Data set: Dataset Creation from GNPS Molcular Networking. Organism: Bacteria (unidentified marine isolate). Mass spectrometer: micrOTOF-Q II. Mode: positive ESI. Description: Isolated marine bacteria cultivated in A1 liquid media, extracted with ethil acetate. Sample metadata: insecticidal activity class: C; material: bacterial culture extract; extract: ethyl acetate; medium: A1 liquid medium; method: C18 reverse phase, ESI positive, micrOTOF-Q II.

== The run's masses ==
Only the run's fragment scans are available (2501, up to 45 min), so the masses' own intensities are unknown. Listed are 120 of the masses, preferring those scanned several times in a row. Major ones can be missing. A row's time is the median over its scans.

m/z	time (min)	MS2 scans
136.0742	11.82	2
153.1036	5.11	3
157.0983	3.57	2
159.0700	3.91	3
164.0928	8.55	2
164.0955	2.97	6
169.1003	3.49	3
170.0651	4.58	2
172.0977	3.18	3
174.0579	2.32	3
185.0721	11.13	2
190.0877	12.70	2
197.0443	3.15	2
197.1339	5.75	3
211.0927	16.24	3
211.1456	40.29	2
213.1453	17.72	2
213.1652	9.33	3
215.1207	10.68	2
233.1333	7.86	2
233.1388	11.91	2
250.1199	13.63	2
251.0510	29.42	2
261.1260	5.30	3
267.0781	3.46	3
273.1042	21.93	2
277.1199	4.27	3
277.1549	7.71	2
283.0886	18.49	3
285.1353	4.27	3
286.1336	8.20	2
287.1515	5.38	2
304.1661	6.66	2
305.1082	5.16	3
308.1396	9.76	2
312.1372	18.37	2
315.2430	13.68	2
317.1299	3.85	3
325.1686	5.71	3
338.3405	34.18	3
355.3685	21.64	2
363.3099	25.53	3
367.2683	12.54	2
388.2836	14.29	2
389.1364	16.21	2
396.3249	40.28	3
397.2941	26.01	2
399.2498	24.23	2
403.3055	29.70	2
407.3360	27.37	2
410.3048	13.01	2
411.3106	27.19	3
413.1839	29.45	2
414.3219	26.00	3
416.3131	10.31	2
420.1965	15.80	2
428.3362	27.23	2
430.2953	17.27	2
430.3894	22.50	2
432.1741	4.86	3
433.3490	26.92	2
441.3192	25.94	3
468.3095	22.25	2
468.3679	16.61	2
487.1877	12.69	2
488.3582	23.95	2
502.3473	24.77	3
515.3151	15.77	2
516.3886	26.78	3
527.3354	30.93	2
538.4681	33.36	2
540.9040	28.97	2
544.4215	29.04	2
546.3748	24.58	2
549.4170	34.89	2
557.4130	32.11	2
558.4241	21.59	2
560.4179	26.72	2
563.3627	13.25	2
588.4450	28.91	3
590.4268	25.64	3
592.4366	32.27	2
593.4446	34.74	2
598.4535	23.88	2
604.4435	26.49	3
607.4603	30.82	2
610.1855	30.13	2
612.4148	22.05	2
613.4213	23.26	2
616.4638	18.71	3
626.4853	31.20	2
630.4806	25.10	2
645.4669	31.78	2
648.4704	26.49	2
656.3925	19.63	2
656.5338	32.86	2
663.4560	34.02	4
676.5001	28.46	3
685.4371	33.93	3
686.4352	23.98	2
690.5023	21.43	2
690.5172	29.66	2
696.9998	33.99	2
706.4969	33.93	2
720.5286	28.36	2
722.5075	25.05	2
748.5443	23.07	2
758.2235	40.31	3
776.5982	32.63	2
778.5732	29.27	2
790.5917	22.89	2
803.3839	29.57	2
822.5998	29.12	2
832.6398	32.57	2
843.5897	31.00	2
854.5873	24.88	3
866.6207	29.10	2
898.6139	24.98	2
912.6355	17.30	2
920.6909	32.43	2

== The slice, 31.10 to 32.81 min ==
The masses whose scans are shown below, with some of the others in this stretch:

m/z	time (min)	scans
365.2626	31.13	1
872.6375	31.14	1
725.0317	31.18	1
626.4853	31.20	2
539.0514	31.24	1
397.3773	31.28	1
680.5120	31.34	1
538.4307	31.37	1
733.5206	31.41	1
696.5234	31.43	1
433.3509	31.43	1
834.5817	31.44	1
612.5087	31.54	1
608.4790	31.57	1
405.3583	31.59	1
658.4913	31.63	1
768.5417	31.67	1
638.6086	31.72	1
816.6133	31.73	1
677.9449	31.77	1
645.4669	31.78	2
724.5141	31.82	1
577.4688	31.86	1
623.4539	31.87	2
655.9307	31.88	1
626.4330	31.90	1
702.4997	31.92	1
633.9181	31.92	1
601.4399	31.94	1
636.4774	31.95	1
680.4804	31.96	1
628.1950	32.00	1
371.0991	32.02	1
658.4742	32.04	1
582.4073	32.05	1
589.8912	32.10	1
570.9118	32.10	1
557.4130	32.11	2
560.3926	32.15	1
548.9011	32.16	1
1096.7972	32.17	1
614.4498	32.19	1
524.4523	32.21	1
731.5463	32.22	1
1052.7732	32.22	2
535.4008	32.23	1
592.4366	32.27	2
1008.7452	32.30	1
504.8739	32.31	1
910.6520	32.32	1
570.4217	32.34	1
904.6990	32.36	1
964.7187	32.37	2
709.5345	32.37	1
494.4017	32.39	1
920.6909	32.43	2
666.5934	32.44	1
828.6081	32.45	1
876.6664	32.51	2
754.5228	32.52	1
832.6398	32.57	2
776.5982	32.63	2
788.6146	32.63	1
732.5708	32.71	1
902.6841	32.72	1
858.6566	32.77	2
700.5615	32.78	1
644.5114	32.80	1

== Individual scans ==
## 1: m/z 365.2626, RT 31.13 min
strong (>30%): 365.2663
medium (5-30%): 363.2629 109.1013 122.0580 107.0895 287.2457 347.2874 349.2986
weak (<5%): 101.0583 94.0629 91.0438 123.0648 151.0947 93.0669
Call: Low-mass fragments fit 109.1013 C8H13+.

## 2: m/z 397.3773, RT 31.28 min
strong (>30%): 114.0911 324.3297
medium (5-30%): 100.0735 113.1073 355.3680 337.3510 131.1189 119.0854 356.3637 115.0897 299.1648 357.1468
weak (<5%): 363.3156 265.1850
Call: Precursor loses C2H2O to 355.3680. Low-mass fragments fit 131.1189 C6H15N2O+, 113.1073 C6H13N2+.

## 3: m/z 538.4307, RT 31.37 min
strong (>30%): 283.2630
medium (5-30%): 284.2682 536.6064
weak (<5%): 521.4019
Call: [M+NH4]+ of C28H56O8; probably CCCCCCCCCCCCCCCC(=O)OCCOCCOCCOCCOCCOCCO or a near isomer. Likely class: Fatty Acyls.
Peak assignments:
  521.4019 C28H57O8+
  283.2630 C18H35O2+

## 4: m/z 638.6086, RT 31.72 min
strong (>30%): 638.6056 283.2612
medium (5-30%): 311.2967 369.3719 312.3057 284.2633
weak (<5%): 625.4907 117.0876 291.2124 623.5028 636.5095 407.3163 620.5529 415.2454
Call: Ion formula probably C40H80NO4+.

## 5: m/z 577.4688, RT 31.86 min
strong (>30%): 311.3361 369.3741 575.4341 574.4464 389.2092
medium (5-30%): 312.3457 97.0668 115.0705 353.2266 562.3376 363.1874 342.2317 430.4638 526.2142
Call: Ion formula C32H65O8+; adduct and structure open. Another ion of the same compound would help confirm this. Some main peaks are unassigned, so the spectrum may be mixed.

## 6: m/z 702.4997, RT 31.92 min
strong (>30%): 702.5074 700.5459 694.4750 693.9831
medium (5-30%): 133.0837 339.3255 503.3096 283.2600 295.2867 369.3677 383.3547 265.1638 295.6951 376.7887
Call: Not annotated.

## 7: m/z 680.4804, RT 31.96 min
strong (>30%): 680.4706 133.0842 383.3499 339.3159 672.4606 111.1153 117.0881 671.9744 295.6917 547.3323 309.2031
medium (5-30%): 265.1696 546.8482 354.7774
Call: Low-mass fragments fit 111.1153 C8H15+.

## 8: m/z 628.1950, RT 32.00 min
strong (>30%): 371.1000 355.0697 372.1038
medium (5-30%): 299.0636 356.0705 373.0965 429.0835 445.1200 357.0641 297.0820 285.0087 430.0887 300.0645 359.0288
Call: Reads as siloxane background ion.

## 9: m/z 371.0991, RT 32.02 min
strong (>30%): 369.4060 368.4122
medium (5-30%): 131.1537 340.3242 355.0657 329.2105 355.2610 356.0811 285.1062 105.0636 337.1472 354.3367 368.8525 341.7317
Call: Low-mass fragments fit 131.1537 C7H19N2+, 105.0636 C3H9N2O2+.

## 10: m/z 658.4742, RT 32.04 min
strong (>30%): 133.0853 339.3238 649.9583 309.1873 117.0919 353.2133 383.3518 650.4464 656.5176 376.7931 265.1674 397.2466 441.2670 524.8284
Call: Ion formula probably C32H68NO12+.
Peak assignments:
  441.2670 C20H41O10+
  339.3238 C22H43O2+
  309.1873 C14H29O7+
  133.0853 C6H13O3+
  117.0919 C6H13O2+

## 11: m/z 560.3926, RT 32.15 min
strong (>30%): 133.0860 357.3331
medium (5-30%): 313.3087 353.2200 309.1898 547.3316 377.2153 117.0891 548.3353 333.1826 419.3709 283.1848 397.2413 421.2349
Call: Precursor loses C2H8NO4P to 419.3709.

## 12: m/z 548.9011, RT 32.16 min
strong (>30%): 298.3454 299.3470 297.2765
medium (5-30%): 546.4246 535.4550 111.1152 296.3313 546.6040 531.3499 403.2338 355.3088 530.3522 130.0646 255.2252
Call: Low-mass fragments fit 111.1152 C8H15+.

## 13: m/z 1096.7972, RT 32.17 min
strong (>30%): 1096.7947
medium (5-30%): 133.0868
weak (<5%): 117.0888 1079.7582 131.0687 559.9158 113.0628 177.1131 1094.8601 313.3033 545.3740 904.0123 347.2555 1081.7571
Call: Likely formula C54H110O20 ([M+NH4]+, ion C54H114NO20+). A better scan would help confirm this.
Possible structures for C54H110O20 [M+NH4]+ (probability):
  0.39 CCCCCCCCCCCCCCCCOCCOCCOCCOCCOCCOCCOCCOCCOCCOCCOCCOCCOCCOCCOCCOCCOCCOCCOCCO
  0.61 none of these
Peak assignments:
  1096.7947 precursor
  1079.7582 C54H111O20+
  347.2555 C22H35O3+
  177.1131 C8H17O4+
  133.0868 C6H13O3+
  131.0687 C6H11O3+
  117.0888 C6H13O2+

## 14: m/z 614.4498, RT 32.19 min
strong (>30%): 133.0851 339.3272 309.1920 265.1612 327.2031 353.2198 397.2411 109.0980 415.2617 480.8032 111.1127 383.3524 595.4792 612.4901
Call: Unassigned.

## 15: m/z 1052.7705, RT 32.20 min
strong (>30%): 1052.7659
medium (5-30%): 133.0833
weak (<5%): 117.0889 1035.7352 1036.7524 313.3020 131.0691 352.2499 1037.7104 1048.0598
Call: Ion formula probably C52H110NO19+. A better scan would help confirm this.

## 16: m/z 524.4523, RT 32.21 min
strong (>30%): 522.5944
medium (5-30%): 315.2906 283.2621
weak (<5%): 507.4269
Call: Ion formula probably C28H62NO7+. Some main peaks are unassigned, so the spectrum may be mixed.

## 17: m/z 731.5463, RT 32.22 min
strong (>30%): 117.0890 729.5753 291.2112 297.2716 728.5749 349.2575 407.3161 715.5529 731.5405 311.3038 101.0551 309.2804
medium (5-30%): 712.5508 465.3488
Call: No annotation.

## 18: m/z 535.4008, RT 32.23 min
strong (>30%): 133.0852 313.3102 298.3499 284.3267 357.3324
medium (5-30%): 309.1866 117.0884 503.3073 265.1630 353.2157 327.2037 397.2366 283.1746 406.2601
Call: Ion formula probably C32H55O6+. Some main peaks are unassigned, so the spectrum may be mixed.

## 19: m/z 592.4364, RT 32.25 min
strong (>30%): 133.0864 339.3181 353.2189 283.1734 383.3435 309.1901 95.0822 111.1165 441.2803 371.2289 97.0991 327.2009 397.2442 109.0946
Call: Low-mass fragments fit 111.1165 C8H15+, 97.0991 C7H13+.

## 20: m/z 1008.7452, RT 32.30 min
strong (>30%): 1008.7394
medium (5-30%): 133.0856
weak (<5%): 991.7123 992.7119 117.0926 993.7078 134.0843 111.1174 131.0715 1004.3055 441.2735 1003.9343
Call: Ion formula probably C50H106NO18+.
Peak assignments:
  1008.7394 precursor
  992.7119 C49H102NO18+
  991.7123 C50H103O18+
  441.2735 C31H37O2+
  133.0856 C6H13O3+
  111.1174 C8H15+

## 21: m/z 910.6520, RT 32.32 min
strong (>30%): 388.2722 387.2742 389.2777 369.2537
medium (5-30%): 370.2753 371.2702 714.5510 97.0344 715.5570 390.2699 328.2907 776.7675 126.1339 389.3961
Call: Not annotated.

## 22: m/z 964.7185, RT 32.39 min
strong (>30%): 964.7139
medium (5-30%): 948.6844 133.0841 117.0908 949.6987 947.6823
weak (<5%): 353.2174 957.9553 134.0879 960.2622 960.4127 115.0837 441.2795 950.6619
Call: Precursor loses NH3 to 947.6823.

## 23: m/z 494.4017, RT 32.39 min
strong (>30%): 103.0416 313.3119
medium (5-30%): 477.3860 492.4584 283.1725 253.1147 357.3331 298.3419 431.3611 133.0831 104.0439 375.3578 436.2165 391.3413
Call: No annotation.

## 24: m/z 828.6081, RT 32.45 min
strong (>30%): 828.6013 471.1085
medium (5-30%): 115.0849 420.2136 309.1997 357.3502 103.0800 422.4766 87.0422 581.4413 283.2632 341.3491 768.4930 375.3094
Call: Low-mass fragments fit 115.0849 C5H11N2O+, 87.0422 C4H7O2+.

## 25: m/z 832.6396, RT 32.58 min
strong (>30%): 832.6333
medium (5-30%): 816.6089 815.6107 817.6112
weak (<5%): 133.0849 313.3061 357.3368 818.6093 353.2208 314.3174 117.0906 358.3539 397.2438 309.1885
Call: Ion formula probably C42H90NO14+.
Peak assignments:
  832.6333 precursor
  816.6089 C41H86NO14+
  815.6107 C42H87O14+
  397.2438 C18H37O9+
  357.3368 C22H45O3+
  353.2208 C27H29+
  313.3061 C20H41O2+
  309.1885 C14H29O7+
  133.0849 C6H13O3+
  117.0906 C6H13O2+

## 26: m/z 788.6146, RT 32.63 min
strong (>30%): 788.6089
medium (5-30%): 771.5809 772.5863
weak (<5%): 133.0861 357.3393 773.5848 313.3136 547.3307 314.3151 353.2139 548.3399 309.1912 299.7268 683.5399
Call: Likely formula C40H82O13 ([M+NH4]+, ion C40H86NO13+).
Possible structures for C40H82O13 [M+NH4]+ (probability):
  0.46 CCCCCCCCCCCCCCCCOCCOCCOCCOCCOCCOCCOCCOCCOCCOCCOCCOCCO
  0.06 CCCCCCCCC(CCCCCC)COCCOCCOCCOCCOCCOCCOCCOCCOCCOCCOCCOCCO
  0.03 CCCCCCCCCCCCC(CC)COCCOCCOCCOCCOCCOCCOCCOCCOCCOCCOCCOCCO
  0.45 none of these
Peak assignments:
  788.6089 precursor
  771.5809 C40H83O13+
  547.3307 C24H51O13+
  353.2139 C16H33O8+
  309.1912 C14H29O7+
  133.0861 C6H13O3+

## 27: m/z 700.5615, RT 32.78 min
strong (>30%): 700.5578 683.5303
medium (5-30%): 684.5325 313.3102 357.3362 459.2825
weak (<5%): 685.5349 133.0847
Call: Likely formula C36H74O11 ([M+NH4]+, ion C36H78NO11+). Likely class: Organooxygen compounds.
Possible structures for C36H74O11 [M+NH4]+ (probability):
  0.48 CCCCCCCCCCCCCCCCOCCOCCOCCOCCOCCOCCOCCOCCOCCOCCO
  0.52 none of these
Peak assignments:
  700.5578 precursor
  683.5303 C36H75O11+
  459.2825 C20H43O11+
  357.3362 C22H45O3+
  313.3102 C20H41O2+
  133.0847 C6H13O3+

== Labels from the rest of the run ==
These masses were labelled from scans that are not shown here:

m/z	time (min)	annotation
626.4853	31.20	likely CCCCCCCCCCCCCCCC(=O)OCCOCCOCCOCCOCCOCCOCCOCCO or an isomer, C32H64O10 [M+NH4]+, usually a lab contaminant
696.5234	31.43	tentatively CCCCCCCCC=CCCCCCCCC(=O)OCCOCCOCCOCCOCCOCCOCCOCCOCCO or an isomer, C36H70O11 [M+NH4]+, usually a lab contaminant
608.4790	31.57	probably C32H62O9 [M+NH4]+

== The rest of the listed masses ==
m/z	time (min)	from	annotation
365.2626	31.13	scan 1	not assigned
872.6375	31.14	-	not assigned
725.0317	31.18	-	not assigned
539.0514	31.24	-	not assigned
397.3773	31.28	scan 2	not assigned
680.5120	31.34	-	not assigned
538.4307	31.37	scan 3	likely CCCCCCCCCCCCCCCC(=O)OCCOCCOCCOCCOCCOCCO or an isomer, C28H56O8 [M+NH4]+, usually a lab contaminant
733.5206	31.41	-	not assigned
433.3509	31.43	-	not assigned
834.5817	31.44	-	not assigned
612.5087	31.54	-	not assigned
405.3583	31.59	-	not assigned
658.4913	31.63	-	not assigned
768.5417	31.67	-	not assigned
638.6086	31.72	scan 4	tentatively C40H80NO4+
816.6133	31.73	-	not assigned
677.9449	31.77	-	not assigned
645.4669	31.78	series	probably a PEG-type polymer or detergent, one of a series 44.026 Da apart in neutral mass
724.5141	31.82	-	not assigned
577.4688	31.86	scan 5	probably C32H65O8+ (the spectrum may be mixed)
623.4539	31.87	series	probably a PEG-type polymer or detergent, one of a series 44.026 Da apart in neutral mass
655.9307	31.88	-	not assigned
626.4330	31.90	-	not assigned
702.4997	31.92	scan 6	not assigned
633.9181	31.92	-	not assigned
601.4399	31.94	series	probably a PEG-type polymer or detergent, one of a series 44.026 Da apart in neutral mass
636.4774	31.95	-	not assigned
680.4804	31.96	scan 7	not assigned
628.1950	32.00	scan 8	probably a siloxane background ion
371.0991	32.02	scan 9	not assigned
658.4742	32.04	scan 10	tentatively C32H68NO12+
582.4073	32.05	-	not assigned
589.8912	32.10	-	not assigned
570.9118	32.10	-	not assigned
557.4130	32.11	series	probably a PEG-type polymer or detergent, one of a series 44.026 Da apart in neutral mass
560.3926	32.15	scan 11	not assigned
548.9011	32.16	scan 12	not assigned
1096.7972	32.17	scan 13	probably C54H110O20 [M+NH4]+
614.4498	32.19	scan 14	not assigned
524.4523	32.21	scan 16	tentatively C28H62NO7+ (the spectrum may be mixed)
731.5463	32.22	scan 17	not assigned
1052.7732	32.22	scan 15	tentatively C52H110NO19+
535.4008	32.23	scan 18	tentatively C32H55O6+ (the spectrum may be mixed)
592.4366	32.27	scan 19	not assigned
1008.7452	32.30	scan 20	tentatively C50H106NO18+
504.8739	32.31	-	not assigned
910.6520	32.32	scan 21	not assigned
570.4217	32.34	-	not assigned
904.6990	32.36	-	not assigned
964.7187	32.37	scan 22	not assigned
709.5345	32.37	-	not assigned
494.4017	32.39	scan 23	not assigned
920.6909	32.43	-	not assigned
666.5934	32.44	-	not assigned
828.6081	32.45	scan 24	not assigned
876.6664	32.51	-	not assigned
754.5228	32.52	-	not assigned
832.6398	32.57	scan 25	tentatively C42H90NO14+
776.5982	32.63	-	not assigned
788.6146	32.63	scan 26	probably C40H82O13 [M+NH4]+
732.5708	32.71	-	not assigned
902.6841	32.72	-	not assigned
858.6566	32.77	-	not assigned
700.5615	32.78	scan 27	probably C36H74O11 [M+NH4]+
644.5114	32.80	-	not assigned